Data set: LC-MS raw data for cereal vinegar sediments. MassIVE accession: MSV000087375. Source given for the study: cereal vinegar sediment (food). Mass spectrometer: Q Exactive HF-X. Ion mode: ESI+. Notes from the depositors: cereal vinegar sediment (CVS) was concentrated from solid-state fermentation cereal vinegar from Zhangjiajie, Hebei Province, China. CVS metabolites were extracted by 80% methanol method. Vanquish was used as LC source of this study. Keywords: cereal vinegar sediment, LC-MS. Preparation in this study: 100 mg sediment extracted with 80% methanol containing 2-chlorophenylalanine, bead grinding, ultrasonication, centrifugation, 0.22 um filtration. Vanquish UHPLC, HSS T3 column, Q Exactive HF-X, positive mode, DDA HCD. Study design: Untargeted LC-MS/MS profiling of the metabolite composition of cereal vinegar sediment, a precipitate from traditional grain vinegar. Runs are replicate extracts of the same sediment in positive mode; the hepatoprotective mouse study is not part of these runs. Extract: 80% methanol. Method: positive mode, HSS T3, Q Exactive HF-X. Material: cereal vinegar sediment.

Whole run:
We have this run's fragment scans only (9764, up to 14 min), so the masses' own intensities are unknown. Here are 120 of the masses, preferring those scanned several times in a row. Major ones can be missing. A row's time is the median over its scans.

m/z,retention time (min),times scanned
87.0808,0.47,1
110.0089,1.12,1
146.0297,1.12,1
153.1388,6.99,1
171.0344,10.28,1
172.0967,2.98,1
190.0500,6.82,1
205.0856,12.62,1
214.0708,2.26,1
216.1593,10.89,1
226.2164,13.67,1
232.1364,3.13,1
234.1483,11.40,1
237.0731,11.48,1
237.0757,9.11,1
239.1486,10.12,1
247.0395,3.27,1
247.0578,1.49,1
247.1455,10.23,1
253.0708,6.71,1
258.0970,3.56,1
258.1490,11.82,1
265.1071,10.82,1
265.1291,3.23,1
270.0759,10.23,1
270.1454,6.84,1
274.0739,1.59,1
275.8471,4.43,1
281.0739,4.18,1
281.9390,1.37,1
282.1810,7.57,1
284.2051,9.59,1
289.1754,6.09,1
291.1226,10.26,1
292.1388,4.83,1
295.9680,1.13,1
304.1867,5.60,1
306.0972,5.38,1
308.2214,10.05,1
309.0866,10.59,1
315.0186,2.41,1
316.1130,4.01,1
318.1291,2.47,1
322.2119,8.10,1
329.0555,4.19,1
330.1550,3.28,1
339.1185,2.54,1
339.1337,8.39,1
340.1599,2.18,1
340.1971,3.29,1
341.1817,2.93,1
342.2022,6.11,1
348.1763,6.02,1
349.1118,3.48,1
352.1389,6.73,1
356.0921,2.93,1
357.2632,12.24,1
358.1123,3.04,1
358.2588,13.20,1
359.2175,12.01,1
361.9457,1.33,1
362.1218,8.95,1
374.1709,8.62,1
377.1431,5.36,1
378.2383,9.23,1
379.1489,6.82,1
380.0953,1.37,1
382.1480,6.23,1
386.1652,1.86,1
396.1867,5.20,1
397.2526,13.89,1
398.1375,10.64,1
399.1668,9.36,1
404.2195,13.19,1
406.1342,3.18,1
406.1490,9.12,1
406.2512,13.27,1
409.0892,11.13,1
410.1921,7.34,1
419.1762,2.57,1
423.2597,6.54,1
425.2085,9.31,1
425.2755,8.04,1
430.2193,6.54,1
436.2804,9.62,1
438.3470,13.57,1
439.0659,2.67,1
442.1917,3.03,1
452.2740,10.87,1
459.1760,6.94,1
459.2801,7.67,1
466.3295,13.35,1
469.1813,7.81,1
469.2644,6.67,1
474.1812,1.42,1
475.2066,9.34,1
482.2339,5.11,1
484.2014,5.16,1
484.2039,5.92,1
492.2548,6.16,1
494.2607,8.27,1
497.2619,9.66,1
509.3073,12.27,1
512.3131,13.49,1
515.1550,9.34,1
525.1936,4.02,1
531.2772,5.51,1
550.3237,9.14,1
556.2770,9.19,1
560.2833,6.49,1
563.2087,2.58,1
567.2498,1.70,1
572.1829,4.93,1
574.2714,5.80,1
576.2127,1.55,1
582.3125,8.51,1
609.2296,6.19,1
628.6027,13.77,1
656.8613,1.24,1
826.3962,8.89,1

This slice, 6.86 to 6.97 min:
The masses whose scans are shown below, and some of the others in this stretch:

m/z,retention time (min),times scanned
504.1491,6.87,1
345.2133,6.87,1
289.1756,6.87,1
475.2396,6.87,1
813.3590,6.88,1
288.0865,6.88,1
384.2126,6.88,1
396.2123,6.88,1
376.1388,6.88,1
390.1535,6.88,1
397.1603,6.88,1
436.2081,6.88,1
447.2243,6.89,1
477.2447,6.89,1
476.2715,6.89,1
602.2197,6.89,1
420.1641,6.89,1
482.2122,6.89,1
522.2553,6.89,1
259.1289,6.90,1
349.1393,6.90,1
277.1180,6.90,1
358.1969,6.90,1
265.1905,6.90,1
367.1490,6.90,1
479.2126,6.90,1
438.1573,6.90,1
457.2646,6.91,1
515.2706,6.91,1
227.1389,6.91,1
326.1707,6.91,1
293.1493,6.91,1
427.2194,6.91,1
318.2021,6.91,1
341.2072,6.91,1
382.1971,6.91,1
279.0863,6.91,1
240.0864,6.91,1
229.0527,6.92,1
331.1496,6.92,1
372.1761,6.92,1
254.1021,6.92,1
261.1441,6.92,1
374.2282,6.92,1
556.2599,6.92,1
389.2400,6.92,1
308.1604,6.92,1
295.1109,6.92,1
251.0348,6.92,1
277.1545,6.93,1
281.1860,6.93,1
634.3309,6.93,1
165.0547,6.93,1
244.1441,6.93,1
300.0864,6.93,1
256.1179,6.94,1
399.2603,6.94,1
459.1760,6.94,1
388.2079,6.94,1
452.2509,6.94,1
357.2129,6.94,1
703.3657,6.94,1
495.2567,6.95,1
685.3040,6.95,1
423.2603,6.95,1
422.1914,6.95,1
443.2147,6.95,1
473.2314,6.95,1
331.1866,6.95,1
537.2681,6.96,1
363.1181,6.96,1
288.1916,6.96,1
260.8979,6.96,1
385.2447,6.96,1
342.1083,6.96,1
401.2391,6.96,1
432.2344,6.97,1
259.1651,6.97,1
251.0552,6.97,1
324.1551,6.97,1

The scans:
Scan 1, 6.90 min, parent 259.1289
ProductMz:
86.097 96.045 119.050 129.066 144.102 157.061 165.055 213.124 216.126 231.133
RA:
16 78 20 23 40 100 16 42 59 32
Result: Ion C11H19N2O5+, likely [M+H]+ of C11H18N2O5; structure open. (p = 0.94). Class: Carboxylic acids and derivatives.
Fragment ions:
  86.097: C5H12N+ (C6H7NO5 lost)
  96.045: C5H6NO+ (C6H13NO4 lost)
  119.050: C8H7O+
  129.066: C5H9N2O2+ (C6H10O3 lost)
  144.102: C7H14NO2+ (C4H5NO3 lost)
  157.061: C6H9N2O3+ (C5H10O2 lost)
  165.055: C9H9O3+
  213.124: C10H17N2O3+ (CH2O2 lost)

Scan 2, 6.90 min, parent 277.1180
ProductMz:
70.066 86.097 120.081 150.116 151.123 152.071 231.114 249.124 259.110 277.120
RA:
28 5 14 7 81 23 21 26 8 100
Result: Composition C14H17N2O4+; not identified further. (p = 0.99).
Fragment ions:
  70.066: C4H8N+
  86.097: C5H12N+ (C9H5NO4 lost)
  120.081: C8H10N+ (C6H7NO4 lost)
  152.071: C8H10NO2+ (C6H7NO2 lost)
  231.114: C13H15N2O2+ (CH2O2 lost)
  249.124: C13H17N2O3+ (CO lost)
  277.120: C14H17N2O4+ precursor

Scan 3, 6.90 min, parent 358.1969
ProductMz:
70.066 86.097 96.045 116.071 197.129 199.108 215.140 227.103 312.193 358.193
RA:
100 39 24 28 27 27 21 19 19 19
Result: Ion C16H28N3O6+, likely [M+H]+ of C16H27N3O6; structure open. (p = 0.93). Class: Carboxylic acids and derivatives.
Fragment ions:
  70.066: C4H8N+
  86.097: C5H12N+
  96.045: C5H6NO+
  116.071: C5H10NO2+
  197.129: C10H17N2O2+ (C6H11NO4 lost)
  199.108: C9H15N2O3+ (C7H13NO3 lost)
  215.140: C10H19N2O3+ (C6H9NO3 lost)
  227.103: C10H15N2O4+ (C6H13NO2 lost)
  312.193: C15H26N3O4+ (CH2O2 lost)
Ranked candidates for C16H27N3O6 [M+H]+:
  Glu-Leu-Pro, CC(C)CC(NC(=O)C(N)CCC(=O)O)C(=O)N1CCCC1C(=O)O: 0.09
  Ile-Glu-Pro, CCC(C)C(N)C(=O)NC(CCC(=O)O)C(=O)N1CCCC1C(=O)O: 0.05
  Leu-Glu-Pro, CC(C)CC(N)C(=O)NC(CCC(=O)O)C(=O)N1CCCC1C(=O)O: 0.04
  Glu-Ile-Pro, CCC(C)C(NC(=O)C(N)CCC(=O)O)C(=O)N1CCCC1C(=O)O: 0.03
  other: 0.79

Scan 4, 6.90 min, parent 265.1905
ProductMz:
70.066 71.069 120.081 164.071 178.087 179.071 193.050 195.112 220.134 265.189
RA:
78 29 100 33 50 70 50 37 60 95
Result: Mass differences fit C2H7N to 220.134. Fragments with one fitting formula: 120.081 C8H10N+, 70.066 C4H8N+. Formula: undetermined. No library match.

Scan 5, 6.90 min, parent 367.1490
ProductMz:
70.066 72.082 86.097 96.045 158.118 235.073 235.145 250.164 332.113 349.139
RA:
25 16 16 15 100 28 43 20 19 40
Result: Tentative composition C17H23N2O7+. Another ion of the same compound would help confirm this. (p = 0.75).
Fragment ions:
  70.066: C4H8N+
  72.082: C4H10N+
  86.097: C5H12N+
  96.045: C5H6NO+
  158.118: C8H16NO2+
  235.073: C11H11N2O4+ (C6H12O3 lost)
  235.145: C13H19N2O2+ (C4H4O5 lost)
  332.113: C17H18NO6+ (H2O + NH3 lost)

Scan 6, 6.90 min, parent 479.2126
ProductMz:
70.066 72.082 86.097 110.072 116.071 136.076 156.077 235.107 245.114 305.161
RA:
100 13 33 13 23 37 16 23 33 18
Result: Tentative composition C22H31N4O8+. (p = 0.57).
Fragment ions:
  70.066: C4H8N+
  72.082: C4H10N+
  86.097: C5H12N+
  110.072: C5H8N3+
  116.071: C5H10NO2+
  136.076: C8H10NO+
  156.077: C6H10N3O2+
  245.114: C10H17N2O5+
  305.161: C14H25O7+ (C8H6N4O lost)

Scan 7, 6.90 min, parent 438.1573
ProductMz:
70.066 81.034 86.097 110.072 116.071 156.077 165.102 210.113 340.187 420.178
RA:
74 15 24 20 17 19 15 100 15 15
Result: Fragments with one fitting formula: 156.077 C6H10N3O2+, 116.071 C5H10NO2+, 110.072 C5H8N3+, 86.097 C5H12N+, 81.034 C5H5O+, 70.066 C4H8N+. Formula: undetermined. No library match.

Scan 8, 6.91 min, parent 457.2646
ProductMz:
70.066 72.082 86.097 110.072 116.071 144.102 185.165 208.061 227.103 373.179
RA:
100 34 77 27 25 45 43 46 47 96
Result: Tentative composition C21H37N4O7+. The call may need more than this one scan. (p = 0.55).
Fragment ions:
  70.066: C4H8N+
  72.082: C4H10N+
  86.097: C5H12N+
  110.072: C5H8N3+
  116.071: C5H10NO2+
  144.102: C7H14NO2+
  185.165: C10H21N2O+
  208.061: C10H10NO4+
  227.103: C10H15N2O4+

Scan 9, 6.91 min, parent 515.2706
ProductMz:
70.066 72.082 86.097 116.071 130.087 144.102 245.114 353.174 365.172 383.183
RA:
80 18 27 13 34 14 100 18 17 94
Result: Fragments with one fitting formula: 144.102 C7H14NO2+, 130.087 C6H12NO2+, 116.071 C5H10NO2+, 86.097 C5H12N+, 72.082 C4H10N+, 70.066 C4H8N+. Candidate ion formulas, none certain: C23H39N4O9+, score 0.19. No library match.

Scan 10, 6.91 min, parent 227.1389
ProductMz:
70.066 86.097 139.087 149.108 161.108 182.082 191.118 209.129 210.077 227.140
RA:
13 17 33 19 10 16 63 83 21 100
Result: Composition C11H19N2O3+; not identified further. (p = 1.00).
Fragment ions:
  70.066: C4H8N+ (C7H11NO3 lost)
  86.097: C5H12N+ (C6H7NO3 lost)
  139.087: C7H11N2O+ (C4H8O2 lost)
  149.108: C9H13N2+ (C2H6O3 lost)
  161.108: C10H13N2+
  182.082: C9H12NO3+ (C2H7N lost)
  191.118: C11H15N2O+ (2 H2O lost)
  209.129: C11H17N2O2+ (H2O lost)
  227.140: C11H19N2O3+ precursor

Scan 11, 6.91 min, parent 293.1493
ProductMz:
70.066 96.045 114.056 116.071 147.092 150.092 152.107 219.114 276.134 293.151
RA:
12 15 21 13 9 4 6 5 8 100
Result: Tentative composition C15H21N2O4+. (p = 0.85).
Fragment ions:
  70.066: C4H8N+
  96.045: C5H6NO+ (C10H15NO3 lost)
  114.056: C5H8NO2+ (C10H13NO2 lost)
  116.071: C5H10NO2+ (C10H11NO2 lost)
  147.092: C9H11N2+ (C6H10O4 lost)
  150.092: C9H12NO+ (C6H9NO3 lost)
  152.107: C9H14NO+ (C6H7NO3 lost)
  219.114: C12H15N2O2+ (C3H6O2 lost)
  293.151: C15H21N2O4+ precursor

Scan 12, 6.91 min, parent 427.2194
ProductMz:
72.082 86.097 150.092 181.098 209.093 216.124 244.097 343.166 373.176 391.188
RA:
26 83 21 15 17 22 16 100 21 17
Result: Fragments with one fitting formula: 150.092 C9H12NO+, 86.097 C5H12N+, 72.082 C4H10N+. Formula: undetermined. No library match.

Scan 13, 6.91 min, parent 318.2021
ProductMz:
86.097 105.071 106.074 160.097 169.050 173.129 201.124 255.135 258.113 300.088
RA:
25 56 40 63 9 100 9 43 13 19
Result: Ion C14H28N3O5+, likely [M+H]+ of C14H27N3O5; structure open. This scan alone may not settle the call. (p = 0.85).
Fragment ions:
  86.097: C5H12N+
  105.071: C8H9+
  160.097: C7H14NO3+ (C7H14N2O2 lost)
  169.050: C8H9O4+
  173.129: C8H17N2O2+ (C6H11NO3 lost)
  201.124: C9H17N2O3+ (C5H11NO2 lost)
  255.135: C12H19N2O4+

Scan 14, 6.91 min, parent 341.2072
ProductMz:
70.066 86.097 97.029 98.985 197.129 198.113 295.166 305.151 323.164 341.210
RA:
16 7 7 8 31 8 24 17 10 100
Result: Mass differences fit C2H6O to 295.166. Fragments with one fitting formula: 97.029 C5H5O2+, 86.097 C5H12N+, 70.066 C4H8N+. Formula: undetermined. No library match.

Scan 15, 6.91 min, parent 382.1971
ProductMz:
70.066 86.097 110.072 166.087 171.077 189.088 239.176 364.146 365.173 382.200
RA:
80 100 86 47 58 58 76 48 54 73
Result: Tentative composition C18H28N3O6+. (p = 0.80).
Fragment ions:
  70.066: C4H8N+
  86.097: C5H12N+
  110.072: C5H8N3+
  166.087: C9H12NO2+
  171.077: C7H11N2O3+
  189.088: C7H13N2O4+ (C11H15NO2 lost)
  239.176: C13H23N2O2+ (C5H5NO4 lost)
  365.173: C18H25N2O6+ (NH3 lost)
  382.200: C18H28N3O6+ precursor

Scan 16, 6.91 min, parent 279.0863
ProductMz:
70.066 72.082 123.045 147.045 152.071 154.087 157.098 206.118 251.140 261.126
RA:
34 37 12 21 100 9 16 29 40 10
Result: Mass differences fit C5H8O4 to 147.045. Fragments with one fitting formula: 157.098 C7H13N2O2+, 123.045 C7H7O2+, 72.082 C4H10N+, 70.066 C4H8N+. Formula: undetermined. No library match.

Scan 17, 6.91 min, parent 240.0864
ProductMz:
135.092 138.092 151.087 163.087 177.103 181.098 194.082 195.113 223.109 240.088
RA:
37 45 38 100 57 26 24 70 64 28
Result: Tentative composition C11H14NO5+. Another ion of the same compound would help confirm this. Much of the strong signal is not assigned to this ion.

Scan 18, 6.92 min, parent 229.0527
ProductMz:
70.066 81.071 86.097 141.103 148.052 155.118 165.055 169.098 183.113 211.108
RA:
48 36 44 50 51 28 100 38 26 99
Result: Fragments with one fitting formula: 81.071 C6H9+. Formula: undetermined. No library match.

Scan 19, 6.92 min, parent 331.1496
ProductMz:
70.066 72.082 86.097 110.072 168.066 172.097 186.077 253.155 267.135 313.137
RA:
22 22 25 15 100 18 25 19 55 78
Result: Ion C14H23N2O7+, likely [M+H]+ of C14H22N2O7; structure open. (p = 0.82).
Fragment ions:
  70.066: C4H8N+
  72.082: C4H10N+
  86.097: C5H12N+
  168.066: C8H10NO3+ (C6H13NO4 lost)
  172.097: C8H14NO3+ (C6H9NO4 lost)
  186.077: C8H12NO4+ (C6H11NO3 lost)
  253.155: C13H21N2O3+ (CH2O4 lost)
  267.135: C13H19N2O4+ (CH2O2 + H2O lost)

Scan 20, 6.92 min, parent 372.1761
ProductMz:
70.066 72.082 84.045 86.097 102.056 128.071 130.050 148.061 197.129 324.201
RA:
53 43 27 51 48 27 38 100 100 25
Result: Ion C16H26N3O7+, likely [M+H]+ of C16H25N3O7; structure open. (p = 0.97).
Fragment ions:
  70.066: C4H8N+
  72.082: C4H10N+
  84.045: C4H6NO+
  86.097: C5H12N+
  102.056: C4H8NO2+
  128.071: C6H10NO2+
  130.050: C5H8NO3+
  148.061: C5H10NO4+
  197.129: C10H17N2O2+ (C6H9NO5 lost)

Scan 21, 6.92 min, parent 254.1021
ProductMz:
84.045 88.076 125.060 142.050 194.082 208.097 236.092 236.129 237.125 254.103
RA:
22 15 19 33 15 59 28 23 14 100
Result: Ion C12H16NO5+, likely [M+H]+ of C12H15NO5; structure open. (p = 0.86).
Fragment ions:
  84.045: C4H6NO+ (C8H10O4 lost)
  88.076: C4H10NO+ (C8H6O4 lost)
  125.060: C7H9O2+ (C5H7NO3 lost)
  142.050: C6H8NO3+ (C6H8O2 lost)
  194.082: C10H12NO3+ (C2H4O2 lost)
  208.097: C11H14NO3+ (CH2O2 lost)
  236.092: C12H14NO4+ (H2O lost)
  254.103: C12H16NO5+ precursor

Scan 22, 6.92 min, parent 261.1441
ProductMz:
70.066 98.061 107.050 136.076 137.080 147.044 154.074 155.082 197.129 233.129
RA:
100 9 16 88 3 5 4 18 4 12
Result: Composition C11H21N2O5+; not identified further. (p = 0.99). Class: Carboxylic acids and derivatives.
Fragment ions:
  70.066: C4H8N+ (C7H13NO5 lost)
  98.061: C5H8NO+ (C6H13NO4 lost)
  107.050: C7H7O+
  136.076: C8H10NO+
  147.044: C9H7O2+
  155.082: C7H11N2O2+ (C4H10O3 lost)
  197.129: C10H17N2O2+ (CH2O2 + H2O lost)

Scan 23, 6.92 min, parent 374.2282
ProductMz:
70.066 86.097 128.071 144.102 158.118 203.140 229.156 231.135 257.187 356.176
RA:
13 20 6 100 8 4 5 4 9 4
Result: Tentative composition C17H32N3O6+. (p = 0.82).
Fragment ions:
  70.066: C4H8N+
  86.097: C5H12N+
  128.071: C6H10NO2+
  144.102: C7H14NO2+
  158.118: C8H16NO2+
  203.140: C9H19N2O3+ (C8H13NO3 lost)
  229.156: C11H21N2O3+ (C6H11NO3 lost)
  257.187: C13H25N2O3+ (C4H7NO3 lost)

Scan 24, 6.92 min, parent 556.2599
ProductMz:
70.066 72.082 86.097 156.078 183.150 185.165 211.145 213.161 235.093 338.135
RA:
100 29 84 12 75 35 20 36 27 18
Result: Ion C24H38N5O10+, likely [M+H]+ of C24H37N5O10; structure open. (p = 0.84).
Fragment ions:
  70.066: C4H8N+
  72.082: C4H10N+
  86.097: C5H12N+
  156.078: C6H10N3O2+
  183.150: C10H19N2O+
  185.165: C10H21N2O+
  211.145: C11H19N2O2+
  213.161: C11H21N2O2+
  235.093: C8H15N2O6+

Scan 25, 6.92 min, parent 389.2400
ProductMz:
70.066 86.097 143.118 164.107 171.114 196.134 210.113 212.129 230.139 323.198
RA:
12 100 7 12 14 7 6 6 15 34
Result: Fragments with one fitting formula: 171.114 C8H15N2O2+, 164.107 C10H14NO+, 143.118 C7H15N2O+, 86.097 C5H12N+, 70.066 C4H8N+. Formula: undetermined. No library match.

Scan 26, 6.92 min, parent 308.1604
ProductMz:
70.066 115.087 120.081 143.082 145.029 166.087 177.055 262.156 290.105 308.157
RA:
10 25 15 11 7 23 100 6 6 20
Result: Ion C15H22N3O4+, likely [M+H]+ of C15H21N3O4; structure open. (p = 0.96).
Fragment ions:
  70.066: C4H8N+
  115.087: C5H11N2O+ (C10H11NO3 lost)
  120.081: C8H10N+ (C7H12N2O4 lost)
  143.082: C6H11N2O2+ (C9H11NO2 lost)
  145.029: C9H5O2+ (C6H17N3O2 lost)
  166.087: C9H12NO2+ (C6H10N2O2 lost)
  177.055: C10H9O3+ (C5H13N3O lost)
  262.156: C14H20N3O2+ (CH2O2 lost)

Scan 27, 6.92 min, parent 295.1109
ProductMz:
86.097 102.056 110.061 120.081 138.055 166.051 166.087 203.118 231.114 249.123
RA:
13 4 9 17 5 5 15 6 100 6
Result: Tentative composition C14H19N2O3S+. (p = 0.72).
Fragment ions:
  86.097: C5H12N+
  102.056: C4H8NO2+ (C10H11NOS lost)
  110.061: C6H8NO+ (C8H11NO2S lost)
  120.081: C8H10N+ (C6H9NO3S lost)
  138.055: C7H8NO2+ (C7H11NOS lost)
  166.051: C8H8NO3+ (C6H11NS lost)
  166.087: C9H12NO2+ (C5H7NOS lost)
  203.118: C12H15N2O+ (C2H4O2S lost)
  231.114: C13H15N2O2+ (CH4OS lost)

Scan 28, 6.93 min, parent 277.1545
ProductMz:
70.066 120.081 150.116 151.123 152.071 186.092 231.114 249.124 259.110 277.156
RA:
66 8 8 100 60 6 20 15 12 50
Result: Ion C15H21N2O3+, likely [M+H]+ of C15H20N2O3; structure open. (p = 0.86).
Fragment ions:
  70.066: C4H8N+
  120.081: C8H10N+ (C7H11NO3 lost)
  151.123: C9H15N2+ (C6H6O3 lost)
  152.071: C8H10NO2+ (C7H11NO lost)
  186.092: C12H12NO+ (C3H9NO2 lost)
  231.114: C13H15N2O2+ (C2H6O lost)
  249.124: C13H17N2O3+ (C2H4 lost)
  277.156: C15H21N2O3+ precursor

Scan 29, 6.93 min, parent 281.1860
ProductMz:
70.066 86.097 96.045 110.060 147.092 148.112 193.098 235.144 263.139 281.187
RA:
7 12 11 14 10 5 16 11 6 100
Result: Mass differences fit C2H6O to 235.144. Candidate ion formulas, none certain: C15H25N2O3+, score 0.67. Top candidate: [M+H]+ of C15H24N2O3. Assuming C15H25N2O3+: peaks explained: 235.144 C13H19N2O2+, 193.098 C10H13N2O2+, 148.112 C10H14N+, 147.092 C9H11N2+, 110.060 C6H8NO+, 96.045 C5H6NO+, 86.097 C5H12N+, 70.066 C4H8N+. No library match.

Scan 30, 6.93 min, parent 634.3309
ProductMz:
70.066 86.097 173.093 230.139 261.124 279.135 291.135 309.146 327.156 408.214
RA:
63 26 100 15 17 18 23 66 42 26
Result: Fragments with one fitting formula: 173.093 C7H13N2O3+, 86.097 C5H12N+, 70.066 C4H8N+. Formula: undetermined. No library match.

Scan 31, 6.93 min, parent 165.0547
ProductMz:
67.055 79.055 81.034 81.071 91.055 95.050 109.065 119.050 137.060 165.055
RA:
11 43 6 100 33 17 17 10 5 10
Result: Composition C9H9O3+; not identified further. (p = 1.00).
Fragment ions:
  67.055: C5H7+ (C4H2O3 lost)
  79.055: C6H7+ (C3H2O3 lost)
  81.034: C5H5O+ (C4H4O2 lost)
  81.071: C6H9+ (C3O3 lost)
  91.055: C7H7+ (C2H2O3 lost)
  95.050: C6H7O+ (C3H2O2 lost)
  109.065: C7H9O+ (C2O2 lost)
  119.050: C8H7O+ (CH2O2 lost)
  137.060: C8H9O2+ (CO lost)
  165.055: C9H9O3+ precursor

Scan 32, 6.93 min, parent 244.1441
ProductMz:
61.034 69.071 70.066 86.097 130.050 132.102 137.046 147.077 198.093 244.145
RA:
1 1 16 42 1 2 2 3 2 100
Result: Candidate ion formulas, none certain: C14H18N3O+, score 0.55. Top candidate: [M+H]+ of C14H17N3O. Assuming C14H18N3O+: peaks explained: 86.097 C5H12N+, 70.066 C4H8N+. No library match.

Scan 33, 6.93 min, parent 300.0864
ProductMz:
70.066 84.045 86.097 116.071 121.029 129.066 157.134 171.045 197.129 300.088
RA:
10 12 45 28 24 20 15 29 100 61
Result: Mass differences fit C5H7NO3 to 171.045. Fragments with one fitting formula: 129.066 C5H9N2O2+, 116.071 C5H10NO2+, 86.097 C5H12N+, 84.045 C4H6NO+, 70.066 C4H8N+. Formula: undetermined. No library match.

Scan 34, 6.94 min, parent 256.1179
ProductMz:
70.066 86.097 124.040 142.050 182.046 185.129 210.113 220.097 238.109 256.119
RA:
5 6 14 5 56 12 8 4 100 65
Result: Ion C12H18NO5+, likely [M+H]+ of C12H17NO5; structure open. (p = 0.93).
Fragment ions:
  70.066: C4H8N+ (C8H10O5 lost)
  86.097: C5H12N+ (C7H6O5 lost)
  124.040: C6H6NO2+ (C6H12O3 lost)
  142.050: C6H8NO3+ (C6H10O2 lost)
  182.046: C8H8NO4+ (C4H10O lost)
  210.113: C11H16NO3+ (CH2O2 lost)
  220.097: C12H14NO3+ (2 H2O lost)
  238.109: C12H16NO4+ (H2O lost)
  256.119: C12H18NO5+ precursor
Ranked candidates for C12H17NO5 [M+H]+:
  Rubrobramide, CC(C)CC12NC(=O)C3(O)C(=O)CC(C)(OC13)O2: 0.11
  CCC(C)C(NC(=O)c1ccc(CO)o1)C(=O)O (in silico): 0.05
  CC1=CC(=O)C2(O1)C(=O)NC(O)(CC(C)C)C2O: 0.04
  other: 0.80

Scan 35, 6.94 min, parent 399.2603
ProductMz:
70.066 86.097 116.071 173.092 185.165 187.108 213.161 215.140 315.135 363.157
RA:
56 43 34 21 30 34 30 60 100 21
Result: Tentative composition C19H35N4O5+. (p = 0.51).
Fragment ions:
  70.066: C4H8N+
  86.097: C5H12N+
  116.071: C5H10NO2+
  173.092: C7H13N2O3+
  185.165: C10H21N2O+
  187.108: C8H15N2O3+
  213.161: C11H21N2O2+ (C8H14N2O3 lost)
  215.140: C10H19N2O3+ (C9H16N2O2 lost)

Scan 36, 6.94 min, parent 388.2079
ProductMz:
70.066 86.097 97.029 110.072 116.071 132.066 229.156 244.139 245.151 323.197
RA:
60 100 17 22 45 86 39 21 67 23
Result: Ion C17H30N3O7+, likely [M+H]+ of C17H29N3O7; structure open. (p = 0.95).
Fragment ions:
  70.066: C4H8N+
  86.097: C5H12N+
  97.029: C5H5O2+
  110.072: C5H8N3+
  116.071: C5H10NO2+
  132.066: C5H10NO3+
  229.156: C11H21N2O3+ (C6H9NO4 lost)
  245.151: C11H21N2O4+ (C6H9NO3 lost)

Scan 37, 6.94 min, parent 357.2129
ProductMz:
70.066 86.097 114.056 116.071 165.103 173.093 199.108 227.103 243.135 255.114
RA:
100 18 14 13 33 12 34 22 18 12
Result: Candidate ion formulas, none certain: C16H29N4O5+, score 0.57. Top candidate: [M+H]+ of C16H28N4O5. Assuming C16H29N4O5+: fragments: 243.135 C11H19N2O4+, 227.103 C10H15N2O4+, 199.108 C9H15N2O3+, 173.093 C7H13N2O3+, 165.103 C9H13N2O+, 116.071 C5H10NO2+, 114.056 C5H8NO2+, 86.097 C5H12N+, 70.066 C4H8N+. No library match.

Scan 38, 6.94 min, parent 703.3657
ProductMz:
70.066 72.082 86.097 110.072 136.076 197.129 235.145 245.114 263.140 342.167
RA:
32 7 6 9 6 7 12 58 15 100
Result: Fragments with one fitting formula: 136.076 C8H10NO+, 110.072 C5H8N3+, 86.097 C5H12N+, 72.082 C4H10N+, 70.066 C4H8N+. Formula: undetermined. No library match.

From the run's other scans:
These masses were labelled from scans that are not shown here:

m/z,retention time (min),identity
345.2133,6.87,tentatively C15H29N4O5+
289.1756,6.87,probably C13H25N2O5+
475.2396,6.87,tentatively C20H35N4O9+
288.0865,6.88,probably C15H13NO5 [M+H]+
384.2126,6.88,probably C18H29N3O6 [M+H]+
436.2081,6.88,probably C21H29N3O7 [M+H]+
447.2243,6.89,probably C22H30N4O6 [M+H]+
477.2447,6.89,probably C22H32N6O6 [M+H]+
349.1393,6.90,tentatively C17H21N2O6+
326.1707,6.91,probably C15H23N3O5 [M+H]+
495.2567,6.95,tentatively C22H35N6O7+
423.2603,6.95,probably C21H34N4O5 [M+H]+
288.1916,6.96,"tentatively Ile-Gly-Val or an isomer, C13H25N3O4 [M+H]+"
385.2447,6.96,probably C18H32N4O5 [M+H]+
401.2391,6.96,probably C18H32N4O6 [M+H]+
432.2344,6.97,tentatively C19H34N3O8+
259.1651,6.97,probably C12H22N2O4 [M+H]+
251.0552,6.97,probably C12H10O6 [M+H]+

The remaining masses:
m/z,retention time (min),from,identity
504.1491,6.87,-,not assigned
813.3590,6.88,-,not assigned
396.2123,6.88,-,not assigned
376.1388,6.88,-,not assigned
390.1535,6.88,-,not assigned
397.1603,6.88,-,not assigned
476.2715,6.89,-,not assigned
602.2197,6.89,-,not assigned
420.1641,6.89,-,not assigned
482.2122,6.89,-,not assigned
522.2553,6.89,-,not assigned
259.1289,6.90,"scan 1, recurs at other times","probably C11H18N2O5 [M+H]+ (perhaps background, or a peak's tail)"
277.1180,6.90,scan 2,C14H17N2O4+
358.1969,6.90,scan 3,probably C16H27N3O6 [M+H]+
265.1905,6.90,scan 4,not assigned
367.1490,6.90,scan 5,tentatively C17H23N2O7+
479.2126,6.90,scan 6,tentatively C22H31N4O8+
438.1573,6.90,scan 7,not assigned
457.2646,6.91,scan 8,tentatively C21H37N4O7+
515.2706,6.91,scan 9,not assigned
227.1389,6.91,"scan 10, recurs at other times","C11H19N2O3+ (perhaps background, or a peak's tail)"
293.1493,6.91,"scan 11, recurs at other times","tentatively C15H21N2O4+ (perhaps background, or a peak's tail)"
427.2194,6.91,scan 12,not assigned
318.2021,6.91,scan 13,probably C14H27N3O5 [M+H]+
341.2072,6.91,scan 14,not assigned
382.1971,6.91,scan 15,tentatively C18H28N3O6+
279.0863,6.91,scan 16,not assigned
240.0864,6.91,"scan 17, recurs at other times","tentatively C11H14NO5+ (the spectrum may be mixed) (perhaps background, or a peak's tail)"
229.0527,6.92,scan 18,not assigned
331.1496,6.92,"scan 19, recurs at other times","probably C14H22N2O7 [M+H]+ (perhaps background, or a peak's tail)"
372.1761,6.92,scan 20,probably C16H25N3O7 [M+H]+
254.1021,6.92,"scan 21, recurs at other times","probably C12H15NO5 [M+H]+ (perhaps background, or a peak's tail)"
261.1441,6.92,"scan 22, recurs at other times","C11H21N2O5+ (perhaps background, or a peak's tail)"
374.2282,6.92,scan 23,tentatively C17H32N3O6+
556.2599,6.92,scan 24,probably C24H37N5O10 [M+H]+
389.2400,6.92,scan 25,not assigned
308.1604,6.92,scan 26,probably C15H21N3O4 [M+H]+
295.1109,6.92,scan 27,tentatively C14H19N2O3S+
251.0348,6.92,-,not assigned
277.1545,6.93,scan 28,probably C15H20N2O3 [M+H]+
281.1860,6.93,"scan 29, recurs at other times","not assigned (perhaps background, or a peak's tail)"
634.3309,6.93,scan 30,not assigned
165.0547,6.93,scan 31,C9H9O3+
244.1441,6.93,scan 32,not assigned
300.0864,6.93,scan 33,not assigned
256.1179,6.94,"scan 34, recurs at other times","probably C12H17NO5 [M+H]+ (perhaps background, or a peak's tail)"
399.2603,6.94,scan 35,tentatively C19H35N4O5+
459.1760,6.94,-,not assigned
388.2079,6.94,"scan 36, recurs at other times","probably C17H29N3O7 [M+H]+ (perhaps background, or a peak's tail)"
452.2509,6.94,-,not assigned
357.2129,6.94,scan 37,not assigned
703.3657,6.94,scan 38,not assigned
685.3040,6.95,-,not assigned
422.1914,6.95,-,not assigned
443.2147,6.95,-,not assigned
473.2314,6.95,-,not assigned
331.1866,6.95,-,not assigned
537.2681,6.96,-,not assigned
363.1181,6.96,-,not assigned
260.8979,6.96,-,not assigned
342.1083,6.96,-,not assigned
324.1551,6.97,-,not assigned